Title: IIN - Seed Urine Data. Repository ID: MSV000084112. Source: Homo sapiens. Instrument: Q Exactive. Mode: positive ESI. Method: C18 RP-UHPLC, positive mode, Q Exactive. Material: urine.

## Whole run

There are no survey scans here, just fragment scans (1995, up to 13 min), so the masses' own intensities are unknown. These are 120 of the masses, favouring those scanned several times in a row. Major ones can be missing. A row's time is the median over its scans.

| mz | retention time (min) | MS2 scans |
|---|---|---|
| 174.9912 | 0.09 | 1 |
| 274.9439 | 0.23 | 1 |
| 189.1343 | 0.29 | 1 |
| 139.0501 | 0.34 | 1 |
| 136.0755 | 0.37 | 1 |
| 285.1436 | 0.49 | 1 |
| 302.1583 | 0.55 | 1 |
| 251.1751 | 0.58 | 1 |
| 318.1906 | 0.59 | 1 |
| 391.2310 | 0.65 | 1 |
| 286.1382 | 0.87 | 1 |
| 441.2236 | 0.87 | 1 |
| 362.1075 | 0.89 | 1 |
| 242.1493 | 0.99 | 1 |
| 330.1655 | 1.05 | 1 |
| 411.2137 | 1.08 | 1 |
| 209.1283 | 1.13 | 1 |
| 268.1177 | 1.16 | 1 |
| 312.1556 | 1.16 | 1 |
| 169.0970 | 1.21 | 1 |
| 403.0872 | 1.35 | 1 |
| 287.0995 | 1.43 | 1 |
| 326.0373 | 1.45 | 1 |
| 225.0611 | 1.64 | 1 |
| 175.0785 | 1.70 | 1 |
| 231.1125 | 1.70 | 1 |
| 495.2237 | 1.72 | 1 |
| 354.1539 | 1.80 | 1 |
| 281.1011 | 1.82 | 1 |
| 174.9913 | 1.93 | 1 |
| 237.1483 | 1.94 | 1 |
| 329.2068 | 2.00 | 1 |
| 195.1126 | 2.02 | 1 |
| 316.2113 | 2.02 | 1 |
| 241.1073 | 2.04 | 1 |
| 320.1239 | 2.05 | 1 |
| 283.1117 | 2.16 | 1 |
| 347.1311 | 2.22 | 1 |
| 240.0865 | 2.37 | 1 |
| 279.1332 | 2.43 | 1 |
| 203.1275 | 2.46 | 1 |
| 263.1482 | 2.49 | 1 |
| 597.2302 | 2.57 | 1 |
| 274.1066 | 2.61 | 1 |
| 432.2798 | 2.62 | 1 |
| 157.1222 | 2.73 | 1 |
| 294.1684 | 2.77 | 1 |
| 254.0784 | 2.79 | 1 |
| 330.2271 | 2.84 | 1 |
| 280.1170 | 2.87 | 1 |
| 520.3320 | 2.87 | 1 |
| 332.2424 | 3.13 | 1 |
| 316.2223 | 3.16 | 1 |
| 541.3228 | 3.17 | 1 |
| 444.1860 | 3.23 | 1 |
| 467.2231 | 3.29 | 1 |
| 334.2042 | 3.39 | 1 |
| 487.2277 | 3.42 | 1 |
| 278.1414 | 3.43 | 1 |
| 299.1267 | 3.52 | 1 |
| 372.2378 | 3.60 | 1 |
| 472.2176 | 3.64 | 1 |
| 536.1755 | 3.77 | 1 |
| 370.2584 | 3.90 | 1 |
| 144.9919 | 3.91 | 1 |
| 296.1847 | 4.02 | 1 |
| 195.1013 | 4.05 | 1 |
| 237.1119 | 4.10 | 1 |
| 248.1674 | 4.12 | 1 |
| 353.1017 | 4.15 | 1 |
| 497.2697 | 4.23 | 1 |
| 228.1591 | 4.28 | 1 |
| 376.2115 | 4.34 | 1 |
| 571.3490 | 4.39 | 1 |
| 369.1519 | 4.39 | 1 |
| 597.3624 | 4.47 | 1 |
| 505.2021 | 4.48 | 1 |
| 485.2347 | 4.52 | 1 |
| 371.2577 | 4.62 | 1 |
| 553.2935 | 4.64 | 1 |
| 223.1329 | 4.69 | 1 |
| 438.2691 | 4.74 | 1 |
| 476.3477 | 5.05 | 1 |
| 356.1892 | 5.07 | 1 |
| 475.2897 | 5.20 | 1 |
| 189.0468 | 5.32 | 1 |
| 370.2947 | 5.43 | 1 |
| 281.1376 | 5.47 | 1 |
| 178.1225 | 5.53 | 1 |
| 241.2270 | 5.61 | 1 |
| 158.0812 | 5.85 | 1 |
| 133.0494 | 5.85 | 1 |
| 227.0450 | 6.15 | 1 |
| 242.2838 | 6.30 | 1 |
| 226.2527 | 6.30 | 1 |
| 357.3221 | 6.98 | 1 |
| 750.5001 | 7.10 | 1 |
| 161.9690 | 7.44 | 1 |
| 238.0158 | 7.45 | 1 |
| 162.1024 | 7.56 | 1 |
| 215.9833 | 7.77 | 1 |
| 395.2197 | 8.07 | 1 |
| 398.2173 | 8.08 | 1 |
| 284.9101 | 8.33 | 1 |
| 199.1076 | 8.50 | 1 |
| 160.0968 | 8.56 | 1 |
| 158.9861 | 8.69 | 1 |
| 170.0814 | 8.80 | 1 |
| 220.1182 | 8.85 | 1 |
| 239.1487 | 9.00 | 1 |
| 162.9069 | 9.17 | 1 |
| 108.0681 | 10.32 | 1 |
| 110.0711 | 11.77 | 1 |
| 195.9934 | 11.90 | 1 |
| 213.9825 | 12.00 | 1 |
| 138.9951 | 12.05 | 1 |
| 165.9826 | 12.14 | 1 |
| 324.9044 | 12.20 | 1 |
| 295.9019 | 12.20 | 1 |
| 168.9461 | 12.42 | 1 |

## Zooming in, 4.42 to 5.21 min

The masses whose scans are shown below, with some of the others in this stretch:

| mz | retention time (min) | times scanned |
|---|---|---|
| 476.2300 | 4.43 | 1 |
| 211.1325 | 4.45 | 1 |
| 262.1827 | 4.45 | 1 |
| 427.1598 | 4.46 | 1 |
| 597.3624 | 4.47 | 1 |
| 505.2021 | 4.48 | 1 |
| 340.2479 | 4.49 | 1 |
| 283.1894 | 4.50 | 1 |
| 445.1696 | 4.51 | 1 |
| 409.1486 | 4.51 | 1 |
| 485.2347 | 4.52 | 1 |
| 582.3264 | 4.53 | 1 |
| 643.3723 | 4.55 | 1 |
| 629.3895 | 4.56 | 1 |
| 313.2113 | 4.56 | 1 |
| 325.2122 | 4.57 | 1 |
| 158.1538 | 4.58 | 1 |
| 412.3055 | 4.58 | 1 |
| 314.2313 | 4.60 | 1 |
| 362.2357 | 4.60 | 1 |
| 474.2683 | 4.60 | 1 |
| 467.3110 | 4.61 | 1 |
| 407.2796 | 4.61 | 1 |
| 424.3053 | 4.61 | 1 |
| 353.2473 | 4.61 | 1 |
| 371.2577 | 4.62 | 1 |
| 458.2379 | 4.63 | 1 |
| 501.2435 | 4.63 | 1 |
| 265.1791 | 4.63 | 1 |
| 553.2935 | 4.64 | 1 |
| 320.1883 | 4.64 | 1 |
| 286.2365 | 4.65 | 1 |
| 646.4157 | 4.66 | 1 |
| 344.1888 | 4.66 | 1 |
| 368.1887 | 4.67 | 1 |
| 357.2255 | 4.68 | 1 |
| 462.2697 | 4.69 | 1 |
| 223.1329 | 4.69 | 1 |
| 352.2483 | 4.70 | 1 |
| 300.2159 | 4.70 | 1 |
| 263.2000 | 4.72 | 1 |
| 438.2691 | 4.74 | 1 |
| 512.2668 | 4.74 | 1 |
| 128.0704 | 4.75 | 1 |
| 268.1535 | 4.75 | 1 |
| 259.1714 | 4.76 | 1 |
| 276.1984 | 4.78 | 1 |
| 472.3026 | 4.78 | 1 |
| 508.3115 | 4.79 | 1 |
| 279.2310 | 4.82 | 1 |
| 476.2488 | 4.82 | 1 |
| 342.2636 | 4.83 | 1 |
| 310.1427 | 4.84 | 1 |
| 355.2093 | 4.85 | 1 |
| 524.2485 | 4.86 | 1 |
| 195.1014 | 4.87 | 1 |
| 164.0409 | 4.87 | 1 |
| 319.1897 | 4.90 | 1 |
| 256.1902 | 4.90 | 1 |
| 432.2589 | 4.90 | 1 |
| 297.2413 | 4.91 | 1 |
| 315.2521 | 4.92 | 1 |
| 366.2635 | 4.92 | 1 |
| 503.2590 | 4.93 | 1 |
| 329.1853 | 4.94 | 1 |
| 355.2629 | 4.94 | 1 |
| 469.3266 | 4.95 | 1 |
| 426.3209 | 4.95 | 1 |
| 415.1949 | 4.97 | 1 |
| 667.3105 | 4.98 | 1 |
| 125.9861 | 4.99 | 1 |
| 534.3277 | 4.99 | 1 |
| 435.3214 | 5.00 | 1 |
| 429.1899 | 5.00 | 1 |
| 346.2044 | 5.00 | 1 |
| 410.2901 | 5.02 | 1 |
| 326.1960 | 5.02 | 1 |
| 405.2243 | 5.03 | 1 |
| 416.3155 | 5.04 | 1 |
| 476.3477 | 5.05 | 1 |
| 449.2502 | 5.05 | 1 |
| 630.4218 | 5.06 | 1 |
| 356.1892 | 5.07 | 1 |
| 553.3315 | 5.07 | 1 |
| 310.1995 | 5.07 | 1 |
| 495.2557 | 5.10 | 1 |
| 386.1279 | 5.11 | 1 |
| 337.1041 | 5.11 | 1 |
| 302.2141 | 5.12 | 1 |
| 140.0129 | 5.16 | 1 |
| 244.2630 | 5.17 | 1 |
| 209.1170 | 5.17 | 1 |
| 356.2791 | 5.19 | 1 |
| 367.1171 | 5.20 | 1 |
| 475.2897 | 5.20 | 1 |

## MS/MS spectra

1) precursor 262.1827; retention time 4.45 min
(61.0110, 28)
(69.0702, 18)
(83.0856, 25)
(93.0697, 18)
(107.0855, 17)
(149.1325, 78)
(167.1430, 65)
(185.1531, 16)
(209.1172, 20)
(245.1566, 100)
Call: Level 4: C13H28NO2S+.
Peak formulas, by exact mass: 245.1566: C13H25O2S+ (NH3 lost) | 185.1531: C11H21O2+ (C2H7NS lost) | 167.1430: C11H19O+ | 149.1325: C11H17+ | 107.0855: C8H11+ | 93.0697: C7H9+ | 83.0856: C6H11+ (C7H17NO2S lost) | 69.0702: C5H9+ (C8H19NO2S lost) | 61.0110: C2H5S+

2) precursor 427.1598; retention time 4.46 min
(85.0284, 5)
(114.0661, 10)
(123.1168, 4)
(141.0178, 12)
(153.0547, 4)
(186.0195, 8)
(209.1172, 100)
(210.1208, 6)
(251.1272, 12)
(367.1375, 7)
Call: Composition C20H27O10+; not identified further. (p = 0.98).
Peak formulas, by exact mass: 367.1375: C18H23O8+ (C2H4O2 lost) | 251.1272: C14H19O4+ (C6H8O6 lost) | 209.1172: C12H17O3+ | 141.0178: C6H5O4+ | 123.1168: C9H15+ | 85.0284: C4H5O2+

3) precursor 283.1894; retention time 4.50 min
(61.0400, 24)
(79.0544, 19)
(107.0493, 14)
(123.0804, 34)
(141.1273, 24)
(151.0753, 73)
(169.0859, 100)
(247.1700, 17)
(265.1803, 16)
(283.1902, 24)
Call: C16H27O4+; most likely C16H26O4 as [M+H]+. No structure assigned. (p = 0.78).
Peak formulas, by exact mass: 283.1902: precursor | 265.1803: C16H25O3+ (H2O lost) | 247.1700: C16H23O2+ (2 H2O lost) | 169.0859: C9H13O3+ (C7H14O lost) | 151.0753: C9H11O2+ (C7H16O2 lost) | 141.1273: C9H17O+ (C7H10O3 lost) | 123.0804: C8H11O+ (C8H16O3 lost) | 107.0493: C7H7O+ (C9H20O3 lost) | 79.0544: C6H7+

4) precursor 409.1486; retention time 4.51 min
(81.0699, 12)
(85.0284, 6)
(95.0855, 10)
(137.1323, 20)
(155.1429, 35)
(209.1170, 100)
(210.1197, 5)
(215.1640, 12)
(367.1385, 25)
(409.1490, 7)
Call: Composition C20H25O9+; not identified further. Another ion of the same compound would help confirm this. (p = 0.92).
Peak formulas, by exact mass: 409.1490: precursor | 367.1385: C18H23O8+ (C2H2O lost) | 209.1170: C12H17O3+ | 155.1429: C10H19O+ | 137.1323: C10H17+ | 95.0855: C7H11+ | 85.0284: C4H5O2+ | 81.0699: C6H9+

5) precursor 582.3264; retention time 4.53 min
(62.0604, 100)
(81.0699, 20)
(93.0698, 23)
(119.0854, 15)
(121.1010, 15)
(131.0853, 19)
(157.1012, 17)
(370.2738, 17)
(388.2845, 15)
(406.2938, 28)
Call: Neutral losses: C6H8O6 to 406.2938. Candidate ion formulas, none certain: C30H48NO10+ 0.78. Assuming C30H48NO10+: peaks explained: 406.2938 C24H40NO4+, 388.2845 C24H38NO3+, 370.2738 C24H36NO2+, 157.1012 C12H13+, 131.0853 C10H11+, 121.1010 C9H13+, 119.0854 C9H11+, 93.0698 C7H9+, 81.0699 C6H9+. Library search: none.

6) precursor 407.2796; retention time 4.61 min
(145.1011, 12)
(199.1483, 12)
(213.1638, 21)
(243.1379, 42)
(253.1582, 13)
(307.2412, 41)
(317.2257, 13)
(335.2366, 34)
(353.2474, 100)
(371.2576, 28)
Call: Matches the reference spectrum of 3-alpha-7-beta-12-keto. Formula C24H38O5, ion [M+H]+, structure CC(CCC(=O)O)C1CCC2C3C(O)CC4CC(O)CCC4(C)C3CC(=O)C12C. Stereochemistry is not determined. (Lipids and lipid-like molecules > Steroids and steroid derivatives).
Peak formulas, by exact mass: 371.2576: C24H35O3+ (2 H2O lost) | 353.2474: C24H33O2+ (3 H2O lost) | 335.2366: C24H31O+ | 317.2257: C24H29+ | 307.2412: C23H31+ | 213.1638: C16H21+ (C8H18O5 lost) | 199.1483: C15H19+ | 145.1011: C11H13+

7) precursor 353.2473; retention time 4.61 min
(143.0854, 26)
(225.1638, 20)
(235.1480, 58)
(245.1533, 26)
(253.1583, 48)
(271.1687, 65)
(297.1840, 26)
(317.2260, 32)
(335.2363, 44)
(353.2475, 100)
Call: Composition C24H33O2+; not identified further. (p = 0.99). Likely class: Steroids and steroid derivatives.
Peak formulas, by exact mass: 353.2475: precursor | 335.2363: C24H31O+ (H2O lost) | 317.2260: C24H29+ (2 H2O lost) | 297.1840: C20H25O2+ (C4H8 lost) | 271.1687: C18H23O2+ (C6H10 lost) | 253.1583: C18H21O+ (C6H12O lost) | 245.1533: C16H21O2+ (C8H12 lost) | 235.1480: C18H19+ (C6H14O2 lost) | 225.1638: C17H21+ (C7H12O2 lost) | 143.0854: C11H11+

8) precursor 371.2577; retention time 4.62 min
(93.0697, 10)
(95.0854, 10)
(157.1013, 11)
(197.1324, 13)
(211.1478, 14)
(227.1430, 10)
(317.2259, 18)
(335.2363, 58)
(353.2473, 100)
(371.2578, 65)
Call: Appears at about the same time as scan 6, and the two masses fit one molecule, C24H38O5, as [M+H]+ there and [M+H-2H2O]+ here. The ion is then C24H35O3+.
Peak formulas, by exact mass: 371.2578: precursor | 353.2473: C24H33O2+ (H2O lost) | 335.2363: C24H31O+ (2 H2O lost) | 317.2259: C24H29+ (3 H2O lost) | 227.1430: C16H19O+ (C8H16O2 lost) | 211.1478: C16H19+ (C8H16O3 lost) | 197.1324: C15H17+ (C9H18O3 lost) | 157.1013: C12H13+ | 95.0854: C7H11+ | 93.0697: C7H9+

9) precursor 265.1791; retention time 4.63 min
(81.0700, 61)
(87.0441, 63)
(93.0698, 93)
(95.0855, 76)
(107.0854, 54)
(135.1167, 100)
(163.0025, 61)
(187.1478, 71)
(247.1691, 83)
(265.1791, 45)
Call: Composition C16H25O3+; not identified further. (p = 1.00).
Peak formulas, by exact mass: 265.1791: precursor | 247.1691: C16H23O2+ (H2O lost) | 187.1478: C14H19+ (C2H6O3 lost) | 135.1167: C10H15+ (C6H10O3 lost) | 107.0854: C8H11+ (C8H14O3 lost) | 95.0855: C7H11+ (C9H14O3 lost) | 93.0698: C7H9+ (C9H16O3 lost) | 87.0441: C4H7O2+ (C12H18O lost) | 81.0700: C6H9+ (C10H16O3 lost)

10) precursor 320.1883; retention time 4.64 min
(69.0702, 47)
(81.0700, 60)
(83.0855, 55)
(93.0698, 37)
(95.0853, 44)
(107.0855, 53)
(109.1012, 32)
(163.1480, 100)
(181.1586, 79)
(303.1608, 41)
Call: C15H30NO4S+; most likely C15H29NO4S as [M+H]+. No structure assigned. (p = 0.94). Likely class: Carboxylic acids and derivatives.
Candidates for C15H29NO4S [M+H]+, with the chance of each: 0.18 CCCCCCCCCC(CC(=O)O)SCC(N)C(=O)O (in silico) | 0.82 something else
Peak formulas, by exact mass: 181.1586: C12H21O+ (C3H9NO3S lost) | 163.1480: C12H19+ | 109.1012: C8H13+ | 107.0855: C8H11+ | 95.0853: C7H11+ | 93.0698: C7H9+ | 83.0855: C6H11+ | 81.0700: C6H9+ | 69.0702: C5H9+

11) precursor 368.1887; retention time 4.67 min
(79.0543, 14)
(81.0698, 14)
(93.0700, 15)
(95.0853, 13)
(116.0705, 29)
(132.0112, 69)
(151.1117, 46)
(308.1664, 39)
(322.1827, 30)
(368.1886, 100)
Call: C19H30NO4S+; most likely C19H29NO4S as [M+H]+. No structure assigned. (p = 0.76).
Peak formulas, by exact mass: 368.1886: precursor | 322.1827: C18H28NO2S+ (CH2O2 lost) | 308.1664: C17H26NO2S+ (C2H4O2 lost) | 151.1117: C10H15O+ | 132.0112: C4H6NO2S+ | 116.0705: C5H10NO2+ | 95.0853: C7H11+ | 93.0700: C7H9+ | 81.0698: C6H9+ | 79.0543: C6H7+

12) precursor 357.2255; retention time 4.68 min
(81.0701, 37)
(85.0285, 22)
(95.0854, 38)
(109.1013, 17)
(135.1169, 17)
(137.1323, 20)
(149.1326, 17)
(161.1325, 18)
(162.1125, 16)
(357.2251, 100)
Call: Small ions: 162.1125 C7H16NO3+, 161.1325 C12H17+, 149.1326 C11H17+, 137.1323 C10H17+, 135.1169 C10H15+, 109.1013 C8H13+, 95.0854 C7H11+, 85.0285 C4H5O2+, 81.0701 C6H9+. No confident formula. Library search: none.

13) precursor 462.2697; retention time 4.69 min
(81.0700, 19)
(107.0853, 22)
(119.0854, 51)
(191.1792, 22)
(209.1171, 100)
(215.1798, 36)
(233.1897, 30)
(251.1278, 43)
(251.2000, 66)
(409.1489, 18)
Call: C22H40NO9+; most likely C22H36O9 as [M+NH4]+. No structure assigned. (p = 0.95).
Peak formulas, by exact mass: 251.2000: C16H27O2+ | 251.1278: C14H19O4+ | 233.1897: C16H25O+ | 215.1798: C16H23+ | 209.1171: C12H17O3+ | 191.1792: C14H23+ | 119.0854: C9H11+ | 107.0853: C8H11+ | 81.0700: C6H9+

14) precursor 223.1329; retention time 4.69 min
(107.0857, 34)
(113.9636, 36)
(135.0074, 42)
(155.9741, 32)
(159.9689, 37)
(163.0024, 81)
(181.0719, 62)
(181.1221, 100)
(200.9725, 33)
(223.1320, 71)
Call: Composition C13H19O3+; not identified further. Much of the strong signal is not assigned to this ion.

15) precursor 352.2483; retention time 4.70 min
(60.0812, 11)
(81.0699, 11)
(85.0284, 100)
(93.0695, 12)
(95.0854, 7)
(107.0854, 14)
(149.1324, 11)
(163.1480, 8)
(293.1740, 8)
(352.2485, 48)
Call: Lipid: CAR 13:3 (C20H33NO4, [M+H]+). The chain is known only by its carbons and double bonds.
Peak formulas, by exact mass: 352.2485: precursor | 293.1740: C17H25O4+ (C3H9N lost) | 163.1480: C12H19+ (C8H15NO4 lost) | 149.1324: C11H17+ | 107.0854: C8H11+ | 95.0854: C7H11+ | 93.0695: C7H9+ | 85.0284: C4H5O2+ | 81.0699: C6H9+ | 60.0812: C3H10N+

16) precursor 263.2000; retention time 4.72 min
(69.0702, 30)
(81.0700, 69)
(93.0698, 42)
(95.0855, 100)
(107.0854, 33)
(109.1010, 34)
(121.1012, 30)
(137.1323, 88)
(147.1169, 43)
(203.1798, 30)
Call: Composition C17H27O2+; not identified further. (p = 1.00).
Peak formulas, by exact mass: 203.1798: C15H23+ (C2H4O2 lost) | 147.1169: C11H15+ (C6H12O2 lost) | 137.1323: C10H17+ (C7H10O2 lost) | 121.1012: C9H13+ (C8H14O2 lost) | 109.1010: C8H13+ (C9H14O2 lost) | 107.0854: C8H11+ (C9H16O2 lost) | 95.0855: C7H11+ (C10H16O2 lost) | 93.0698: C7H9+ (C10H18O2 lost) | 81.0700: C6H9+ (C11H18O2 lost) | 69.0702: C5H9+ (C12H18O2 lost)

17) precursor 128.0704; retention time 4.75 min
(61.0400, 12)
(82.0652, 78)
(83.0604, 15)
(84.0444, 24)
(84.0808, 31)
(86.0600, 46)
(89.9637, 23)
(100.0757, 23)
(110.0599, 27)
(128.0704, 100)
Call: Composition C6H10NO2+; not identified further. (p = 1.00).
Peak formulas, by exact mass: 128.0704: precursor | 110.0599: C6H8NO+ (H2O lost) | 100.0757: C5H10NO+ (CO lost) | 86.0600: C4H8NO+ (C2H2O lost) | 84.0808: C5H10N+ (CO2 lost) | 84.0444: C4H6NO+ (C2H4O lost) | 82.0652: C5H8N+ (CH2O2 lost)

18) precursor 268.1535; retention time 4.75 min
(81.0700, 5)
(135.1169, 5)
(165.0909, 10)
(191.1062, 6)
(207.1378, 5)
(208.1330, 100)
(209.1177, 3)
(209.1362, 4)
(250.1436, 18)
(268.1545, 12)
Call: Ion formula probably C14H22NO4+. (p = 0.83).
Peak formulas, by exact mass: 268.1545: precursor | 250.1436: C14H20NO3+ (H2O lost) | 208.1330: C12H18NO2+ (C2H4O2 lost) | 207.1378: C13H19O2+ (CH3NO2 lost) | 191.1062: C12H15O2+ (C2H7NO2 lost) | 165.0909: C10H13O2+ (C4H9NO2 lost) | 135.1169: C10H15+ (C4H7NO4 lost) | 81.0700: C6H9+ (C8H13NO4 lost)

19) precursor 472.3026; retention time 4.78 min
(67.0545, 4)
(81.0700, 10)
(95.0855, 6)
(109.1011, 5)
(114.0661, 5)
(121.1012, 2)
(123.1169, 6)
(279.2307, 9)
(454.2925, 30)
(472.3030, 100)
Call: C26H43NNaO5+; most likely C26H43NO5 as [M+Na]+. No structure assigned. (p = 0.94).
Peak formulas, by exact mass: 472.3030: precursor | 454.2925: C26H41NNaO4+ (H2O lost) | 279.2307: C18H31O2+ (C8H12NNaO3 lost) | 123.1169: C9H15+ | 121.1012: C9H13+ | 109.1011: C8H13+ | 95.0855: C7H11+ | 81.0700: C6H9+ | 67.0545: C5H7+

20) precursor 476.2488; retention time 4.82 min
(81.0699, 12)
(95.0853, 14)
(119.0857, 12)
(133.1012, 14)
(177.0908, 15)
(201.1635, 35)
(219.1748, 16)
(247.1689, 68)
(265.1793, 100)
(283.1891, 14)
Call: C22H38NO10+; most likely C22H34O10 as [M+NH4]+. No structure assigned. (p = 0.98).
Peak formulas, by exact mass: 283.1891: C16H27O4+ (C6H11NO6 lost) | 265.1793: C16H25O3+ | 247.1689: C16H23O2+ | 219.1748: C15H23O+ | 201.1635: C15H21+ | 177.0908: C11H13O2+ | 133.1012: C10H13+ | 119.0857: C9H11+ | 95.0853: C7H11+ | 81.0699: C6H9+

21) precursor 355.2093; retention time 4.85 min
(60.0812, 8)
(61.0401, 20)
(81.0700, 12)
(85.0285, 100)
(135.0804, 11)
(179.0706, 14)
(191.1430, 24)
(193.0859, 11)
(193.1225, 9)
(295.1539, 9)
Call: Ion formula probably C19H31O6+. A better scan would help confirm this. (p = 0.56).
Peak formulas, by exact mass: 295.1539: C16H23O5+ (C3H8O lost) | 193.1225: C12H17O2+ (C7H14O4 lost) | 193.0859: C11H13O3+ (C8H18O3 lost) | 191.1430: C13H19O+ (C6H12O5 lost) | 179.0706: C10H11O3+ (C9H20O3 lost) | 135.0804: C9H11O+ | 85.0285: C4H5O2+ | 81.0700: C6H9+

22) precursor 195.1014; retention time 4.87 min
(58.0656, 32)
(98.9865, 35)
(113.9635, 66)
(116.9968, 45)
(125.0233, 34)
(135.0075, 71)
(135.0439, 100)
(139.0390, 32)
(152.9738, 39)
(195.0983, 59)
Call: Neutral losses: C4H8 to 139.0390. Small ions: 139.0390 C7H7O3+, 125.0233 C6H5O3+, 58.0656 C3H8N+. No confident formula. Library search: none.

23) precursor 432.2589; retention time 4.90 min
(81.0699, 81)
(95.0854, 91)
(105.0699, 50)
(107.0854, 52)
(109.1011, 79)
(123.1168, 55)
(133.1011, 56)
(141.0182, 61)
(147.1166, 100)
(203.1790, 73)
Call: C21H38NO8+; most likely C21H34O8 as [M+NH4]+. No structure assigned. (p = 0.92).
Peak formulas, by exact mass: 203.1790: C15H23+ | 147.1166: C11H15+ | 141.0182: C6H5O4+ | 133.1011: C10H13+ | 123.1168: C9H15+ | 109.1011: C8H13+ | 107.0854: C8H11+ | 105.0699: C8H9+ | 95.0854: C7H11+ | 81.0699: C6H9+

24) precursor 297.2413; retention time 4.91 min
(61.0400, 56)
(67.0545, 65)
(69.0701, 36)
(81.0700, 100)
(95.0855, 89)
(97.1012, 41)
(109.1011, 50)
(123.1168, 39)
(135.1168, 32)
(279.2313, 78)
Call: Composition C18H33O3+; not identified further. (p = 1.00).
Peak formulas, by exact mass: 279.2313: C18H31O2+ (H2O lost) | 135.1168: C10H15+ (C8H18O3 lost) | 123.1168: C9H15+ (C9H18O3 lost) | 109.1011: C8H13+ (C10H20O3 lost) | 97.1012: C7H13+ | 95.0855: C7H11+ | 81.0700: C6H9+ | 69.0701: C5H9+ | 67.0545: C5H7+

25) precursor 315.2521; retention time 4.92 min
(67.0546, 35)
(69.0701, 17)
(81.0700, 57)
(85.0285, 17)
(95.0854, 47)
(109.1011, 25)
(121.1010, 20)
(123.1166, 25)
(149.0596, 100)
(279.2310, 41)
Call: C18H34O4, [M+H]+: FA 18:1;O2 or an isomer (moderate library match). The places of the oxygens and of any double bond are not determined. Belongs to fatty acid.
Peak formulas, by exact mass: 279.2310: C18H31O2+ (2 H2O lost) | 123.1166: C9H15+ (C9H20O4 lost) | 121.1010: C9H13+ | 109.1011: C8H13+ | 95.0854: C7H11+ | 81.0700: C6H9+ | 69.0701: C5H9+ | 67.0546: C5H7+

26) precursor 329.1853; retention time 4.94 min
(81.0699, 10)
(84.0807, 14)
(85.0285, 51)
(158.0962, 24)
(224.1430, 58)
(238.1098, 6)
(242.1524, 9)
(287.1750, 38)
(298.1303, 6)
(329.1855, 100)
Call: Composition C19H25N2O3+; not identified further. (p = 0.94). Likely class: Carboxylic acids and derivatives.
Peak formulas, by exact mass: 329.1855: precursor | 287.1750: C17H23N2O2+ (C2H2O lost) | 224.1430: C16H18N+ (C3H7NO3 lost) | 158.0962: C11H12N+ (C8H13NO3 lost) | 85.0285: C4H5O2+ | 84.0807: C5H10N+ | 81.0699: C6H9+

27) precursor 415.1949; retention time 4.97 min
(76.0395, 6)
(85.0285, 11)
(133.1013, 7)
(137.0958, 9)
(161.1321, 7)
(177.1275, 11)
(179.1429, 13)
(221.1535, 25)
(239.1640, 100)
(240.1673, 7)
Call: Ion formula probably C18H32NaO9+. (p = 0.77).
Peak formulas, by exact mass: 239.1640: C14H23O3+ (C4H9NaO6 lost) | 221.1535: C14H21O2+ | 179.1429: C12H19O+ | 177.1275: C12H17O+ | 161.1321: C12H17+ | 137.0958: C9H13O+ | 133.1013: C10H13+ | 85.0285: C4H5O2+

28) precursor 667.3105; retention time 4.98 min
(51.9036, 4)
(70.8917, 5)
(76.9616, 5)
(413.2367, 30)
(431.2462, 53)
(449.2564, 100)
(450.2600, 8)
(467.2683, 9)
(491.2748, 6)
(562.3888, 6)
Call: Candidate ion formulas, none certain: C32H52NaO11S+ 0.17. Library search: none.

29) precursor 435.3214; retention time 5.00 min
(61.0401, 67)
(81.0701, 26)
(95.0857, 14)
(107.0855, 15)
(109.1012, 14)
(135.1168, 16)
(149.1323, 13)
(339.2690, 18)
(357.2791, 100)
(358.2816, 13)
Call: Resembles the [M+H]+ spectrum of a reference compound (CC(=O)NNC1CCC2(C)C(C1)CC(O)C1C2CCC2(C)C(C(C)CCC(=O)O)CCC12, m/z 449.3374); the precursor differs by -CH2. That gives C25H42N2O4 ([M+H]+). The scaffold is a hypothesis.
Peak formulas, by exact mass: 357.2791: C24H37O2+ (CH6N2O2 lost) | 339.2690: C24H35O+ | 149.1323: C11H17+ | 135.1168: C10H15+ | 109.1012: C8H13+ | 107.0855: C8H11+ | 95.0857: C7H11+ | 81.0701: C6H9+

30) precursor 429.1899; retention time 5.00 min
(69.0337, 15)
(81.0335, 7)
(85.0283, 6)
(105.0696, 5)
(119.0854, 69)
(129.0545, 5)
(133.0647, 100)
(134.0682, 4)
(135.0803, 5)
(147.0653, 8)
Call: Composition C24H29O7+; not identified further. (p = 0.94).
Peak formulas, by exact mass: 147.0653: C6H11O4+ | 135.0803: C9H11O+ | 133.0647: C9H9O+ | 129.0545: C6H9O3+ | 119.0854: C9H11+ | 105.0696: C8H9+ | 85.0283: C4H5O2+ | 81.0335: C5H5O+ | 69.0337: C4H5O+

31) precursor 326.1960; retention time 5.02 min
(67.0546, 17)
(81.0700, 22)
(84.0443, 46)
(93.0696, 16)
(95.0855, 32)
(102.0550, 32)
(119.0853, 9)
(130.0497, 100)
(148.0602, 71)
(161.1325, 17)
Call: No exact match. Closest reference: 3-hydroxylauroyl glutamic acid, CCCCCCCCCC(O)CC(=O)NC(CCC(=O)O)C(=O)O ([M+H-H2O]+ 328.2118), shifted by -2.0157 (-H2). That gives C17H28NO5+. The link is tentative.
Peak formulas, by exact mass: 161.1325: C12H17+ (C5H11NO5 lost) | 148.0602: C5H10NO4+ (C12H18O lost) | 130.0497: C5H8NO3+ (C12H20O2 lost) | 119.0853: C9H11+ | 102.0550: C4H8NO2+ | 95.0855: C7H11+ | 93.0696: C7H9+ | 84.0443: C4H6NO+ | 81.0700: C6H9+ | 67.0546: C5H7+

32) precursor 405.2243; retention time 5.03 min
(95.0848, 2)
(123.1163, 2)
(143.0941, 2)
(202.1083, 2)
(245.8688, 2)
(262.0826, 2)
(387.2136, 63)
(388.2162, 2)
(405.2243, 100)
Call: C21H34NaO6+; most likely C21H34O6 as [M+Na]+. No structure assigned. (p = 0.97).
Peak formulas, by exact mass: 405.2243: precursor | 387.2136: C21H32NaO5+ (H2O lost)

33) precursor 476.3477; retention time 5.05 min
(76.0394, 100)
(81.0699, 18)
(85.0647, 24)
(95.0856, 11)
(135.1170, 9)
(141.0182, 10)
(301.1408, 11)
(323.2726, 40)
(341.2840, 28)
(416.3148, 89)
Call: C27H46N3O4+; most likely C27H45N3O4 as [M+H]+. No structure assigned. (p = 0.89). Likely class: Steroids and steroid derivatives. A better scan would help confirm this.
Candidates for C27H45N3O4 [M+H]+, with the chance of each: 0.12 CC(CCC(=O)NCC(=O)O)C1CCC2C3CCC4CC(NC(N)=O)CCC4(C)C3CCC12C (in silico) | 0.88 something else
Peak formulas, by exact mass: 416.3148: C26H42NO3+ (CH4N2O lost) | 341.2840: C24H37O+ (C3H9N3O3 lost) | 323.2726: C24H35+ (C3H11N3O4 lost) | 141.0182: C6H5O4+ | 135.1170: C10H15+ | 95.0856: C7H11+ | 85.0647: C5H9O+ | 81.0699: C6H9+ | 76.0394: C2H6NO2+

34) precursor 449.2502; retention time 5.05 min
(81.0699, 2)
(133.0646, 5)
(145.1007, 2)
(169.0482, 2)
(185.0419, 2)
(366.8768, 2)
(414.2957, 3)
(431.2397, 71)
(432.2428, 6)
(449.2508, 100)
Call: C23H38NaO7+; most likely C23H38O7 as [M+Na]+. No structure assigned. (p = 0.95).
Candidates for C23H38O7 [M+Na]+, with the chance of each: 0.10 CCCCCC(O)C=CC1C2CC(OO2)C1CC=CCCCC(=O)OCC(O)CO | 0.07 2-glyceryl-prostaglandin H2, CCCCCC(O)C=CC1C2CC(OO2)C1CC=CCCCC(=O)OC(CO)CO | 0.05 Prostaglandin E2-1-glyceryl ester, CCCCCC(O)C=CC1C(O)CC(=O)C1CC=CCCCC(=O)OCC(O)CO | 0.78 something else
Peak formulas, by exact mass: 449.2508: precursor | 431.2397: C23H36NaO6+ (H2O lost) | 133.0646: C9H9O+

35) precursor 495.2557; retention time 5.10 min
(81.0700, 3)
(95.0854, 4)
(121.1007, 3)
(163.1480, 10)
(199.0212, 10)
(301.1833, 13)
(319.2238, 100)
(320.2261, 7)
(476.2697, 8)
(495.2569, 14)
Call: C24H40NaO9+; most likely C24H40O9 as [M+Na]+. No structure assigned. (p = 0.93).
Peak formulas, by exact mass: 495.2569: precursor | 319.2238: C18H32NaO3+ (C6H8O6 lost) | 199.0212: C6H8NaO6+ | 163.1480: C12H19+

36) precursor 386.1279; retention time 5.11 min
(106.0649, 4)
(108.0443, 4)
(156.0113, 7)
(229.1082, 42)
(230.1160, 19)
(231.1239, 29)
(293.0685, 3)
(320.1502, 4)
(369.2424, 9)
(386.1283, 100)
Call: C18H20N5O3S+; most likely C18H19N5O3S as [M+H]+. No structure assigned. (p = 0.94). Likely class: Benzene and substituted derivatives.
Peak formulas, by exact mass: 386.1283: precursor | 320.1502: C18H18N5O+ (H2O2S lost) | 231.1239: C12H15N4O+ (C6H5NO2S lost) | 230.1160: C12H14N4O+• | 229.1082: C12H13N4O+ (C6H7NO2S lost) | 156.0113: C6H6NO2S+ | 108.0443: C6H6NO+ | 106.0649: C7H8N+

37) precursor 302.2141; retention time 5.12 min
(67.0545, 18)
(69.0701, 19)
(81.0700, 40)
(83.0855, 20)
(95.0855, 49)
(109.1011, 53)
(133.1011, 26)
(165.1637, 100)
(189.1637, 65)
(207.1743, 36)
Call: Ion formula probably C16H32NO2S+. (p = 0.81).
Peak formulas, by exact mass: 207.1743: C14H23O+ | 189.1637: C14H21+ | 165.1637: C12H21+ (C4H11NO2S lost) | 133.1011: C10H13+ | 109.1011: C8H13+ (C8H19NO2S lost) | 95.0855: C7H11+ | 83.0855: C6H11+ | 81.0700: C6H9+ | 69.0701: C5H9+ | 67.0545: C5H7+

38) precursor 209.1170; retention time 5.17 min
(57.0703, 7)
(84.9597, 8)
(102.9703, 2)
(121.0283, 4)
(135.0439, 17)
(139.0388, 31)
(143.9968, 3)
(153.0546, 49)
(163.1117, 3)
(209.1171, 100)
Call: Composition C12H17O3+; not identified further. (p = 1.00).
Peak formulas, by exact mass: 209.1171: precursor | 163.1117: C11H15O+ (CH2O2 lost) | 153.0546: C8H9O3+ (C4H8 lost) | 139.0388: C7H7O3+ (C5H10 lost) | 135.0439: C8H7O2+ (C4H10O lost) | 121.0283: C7H5O2+ (C5H12O lost) | 57.0703: C4H9+ (C8H8O3 lost)

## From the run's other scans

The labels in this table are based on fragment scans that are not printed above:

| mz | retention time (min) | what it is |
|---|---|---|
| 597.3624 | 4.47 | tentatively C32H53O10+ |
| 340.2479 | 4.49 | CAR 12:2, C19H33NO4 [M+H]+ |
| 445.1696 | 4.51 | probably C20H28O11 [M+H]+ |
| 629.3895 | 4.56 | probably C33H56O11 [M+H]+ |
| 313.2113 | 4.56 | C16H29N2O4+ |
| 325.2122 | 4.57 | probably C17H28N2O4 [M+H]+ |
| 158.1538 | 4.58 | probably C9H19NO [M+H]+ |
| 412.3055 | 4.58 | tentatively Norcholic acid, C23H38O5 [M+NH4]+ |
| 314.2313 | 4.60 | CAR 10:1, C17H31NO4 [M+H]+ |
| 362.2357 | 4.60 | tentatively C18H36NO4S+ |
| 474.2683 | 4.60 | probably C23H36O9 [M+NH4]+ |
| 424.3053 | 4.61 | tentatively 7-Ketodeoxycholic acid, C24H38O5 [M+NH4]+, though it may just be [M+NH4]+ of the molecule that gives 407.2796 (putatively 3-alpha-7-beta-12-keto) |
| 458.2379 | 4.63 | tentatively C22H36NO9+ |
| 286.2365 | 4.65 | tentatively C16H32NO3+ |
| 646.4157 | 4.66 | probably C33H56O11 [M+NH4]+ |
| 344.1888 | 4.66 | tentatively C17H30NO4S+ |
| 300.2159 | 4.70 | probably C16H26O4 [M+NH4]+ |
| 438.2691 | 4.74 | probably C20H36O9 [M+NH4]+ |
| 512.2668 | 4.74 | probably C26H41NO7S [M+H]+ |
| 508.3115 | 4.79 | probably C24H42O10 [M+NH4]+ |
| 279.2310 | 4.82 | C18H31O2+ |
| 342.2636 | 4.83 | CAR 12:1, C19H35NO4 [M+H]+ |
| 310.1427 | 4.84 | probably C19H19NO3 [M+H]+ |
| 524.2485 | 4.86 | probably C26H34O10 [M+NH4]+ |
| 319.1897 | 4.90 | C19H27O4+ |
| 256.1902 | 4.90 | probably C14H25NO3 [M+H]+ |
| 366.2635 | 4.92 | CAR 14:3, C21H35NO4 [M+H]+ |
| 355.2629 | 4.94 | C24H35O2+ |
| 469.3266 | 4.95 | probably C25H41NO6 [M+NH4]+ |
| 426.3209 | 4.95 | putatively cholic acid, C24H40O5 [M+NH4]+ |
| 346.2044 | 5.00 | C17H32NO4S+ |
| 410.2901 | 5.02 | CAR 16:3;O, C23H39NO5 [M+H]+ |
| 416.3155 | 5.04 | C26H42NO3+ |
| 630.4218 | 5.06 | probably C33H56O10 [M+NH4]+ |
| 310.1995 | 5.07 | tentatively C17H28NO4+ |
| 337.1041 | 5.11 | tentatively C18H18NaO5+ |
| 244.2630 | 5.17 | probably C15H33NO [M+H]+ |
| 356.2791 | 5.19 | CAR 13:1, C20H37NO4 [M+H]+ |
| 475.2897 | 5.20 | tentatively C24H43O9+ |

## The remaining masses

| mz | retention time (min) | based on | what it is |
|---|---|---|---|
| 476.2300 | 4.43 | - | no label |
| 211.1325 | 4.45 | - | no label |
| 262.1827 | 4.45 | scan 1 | C13H28NO2S+ |
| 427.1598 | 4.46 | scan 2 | C20H27O10+ |
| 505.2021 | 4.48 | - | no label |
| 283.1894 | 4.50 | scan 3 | probably C16H26O4 [M+H]+ |
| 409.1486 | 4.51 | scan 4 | probably C20H25O9+ |
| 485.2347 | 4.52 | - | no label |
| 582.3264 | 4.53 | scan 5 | no label |
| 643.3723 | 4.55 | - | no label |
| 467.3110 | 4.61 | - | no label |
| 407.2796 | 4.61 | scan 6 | putatively 3-alpha-7-beta-12-keto, C24H38O5 [M+H]+ |
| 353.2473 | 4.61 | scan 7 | C24H33O2+ |
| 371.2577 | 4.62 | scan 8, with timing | probably [M+H-2H2O]+ of the molecule that gives 407.2796 (putatively 3-alpha-7-beta-12-keto) |
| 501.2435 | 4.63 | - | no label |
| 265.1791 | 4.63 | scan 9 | C16H25O3+ |
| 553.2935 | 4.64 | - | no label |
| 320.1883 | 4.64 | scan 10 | probably C15H29NO4S [M+H]+ |
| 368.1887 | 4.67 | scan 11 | probably C19H29NO4S [M+H]+ |
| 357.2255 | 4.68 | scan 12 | no label |
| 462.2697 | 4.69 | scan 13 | probably C22H36O9 [M+NH4]+ |
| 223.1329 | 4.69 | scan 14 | probably C13H19O3+ (the spectrum may be mixed) |
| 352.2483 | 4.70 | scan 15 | CAR 13:3, C20H33NO4 [M+H]+ |
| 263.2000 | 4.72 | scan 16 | C17H27O2+ |
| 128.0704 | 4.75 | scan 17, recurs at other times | C6H10NO2+ (perhaps background, or a peak's tail) |
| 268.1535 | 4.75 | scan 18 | tentatively C14H22NO4+ |
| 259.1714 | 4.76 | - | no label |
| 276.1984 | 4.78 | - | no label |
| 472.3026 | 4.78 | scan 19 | probably C26H43NO5 [M+Na]+ |
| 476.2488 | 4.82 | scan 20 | probably C22H34O10 [M+NH4]+ |
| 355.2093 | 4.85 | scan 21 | tentatively C19H31O6+ |
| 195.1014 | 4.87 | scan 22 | no label |
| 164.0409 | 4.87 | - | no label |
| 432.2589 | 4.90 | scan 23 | probably C21H34O8 [M+NH4]+ |
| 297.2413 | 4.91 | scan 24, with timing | probably [M+H-H2O]+ of the molecule that gives 315.2521 (tentatively FA 18:1;O2 or an isomer) |
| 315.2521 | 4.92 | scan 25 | tentatively FA 18:1;O2 or an isomer, C18H34O4 [M+H]+ |
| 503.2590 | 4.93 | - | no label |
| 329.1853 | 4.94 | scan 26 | C19H25N2O3+ |
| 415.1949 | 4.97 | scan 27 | tentatively C18H32NaO9+ |
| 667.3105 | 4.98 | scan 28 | no label |
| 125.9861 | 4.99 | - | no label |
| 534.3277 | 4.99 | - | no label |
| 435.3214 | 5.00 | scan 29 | probably C25H42N2O4 [M+H]+ |
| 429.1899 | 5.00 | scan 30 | C24H29O7+ |
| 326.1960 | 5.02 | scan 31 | C17H28NO5+ |
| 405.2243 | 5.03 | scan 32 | probably C21H34O6 [M+Na]+ |
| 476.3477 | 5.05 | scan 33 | probably C27H45N3O4 [M+H]+ |
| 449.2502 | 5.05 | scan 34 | probably C23H38O7 [M+Na]+ |
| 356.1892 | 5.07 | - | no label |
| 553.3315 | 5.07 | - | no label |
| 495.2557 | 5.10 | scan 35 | probably C24H40O9 [M+Na]+ |
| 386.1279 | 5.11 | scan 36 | probably C18H19N5O3S [M+H]+ |
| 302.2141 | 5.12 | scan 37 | tentatively C16H32NO2S+ |
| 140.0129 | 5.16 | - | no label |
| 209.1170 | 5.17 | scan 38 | C12H17O3+ |
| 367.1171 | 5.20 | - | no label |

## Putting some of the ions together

- At 4.61 min, 2 masses probably come from one molecule, putatively 3-alpha-7-beta-12-keto (C24H38O5): 407.2796 [M+H]+ and 371.2577 [M+H-2H2O]+.
- At 4.92 min, 2 masses probably come from one molecule, tentatively FA 18:1;O2 or an isomer (C18H34O4): 315.2521 [M+H]+ and 297.2413 [M+H-H2O]+.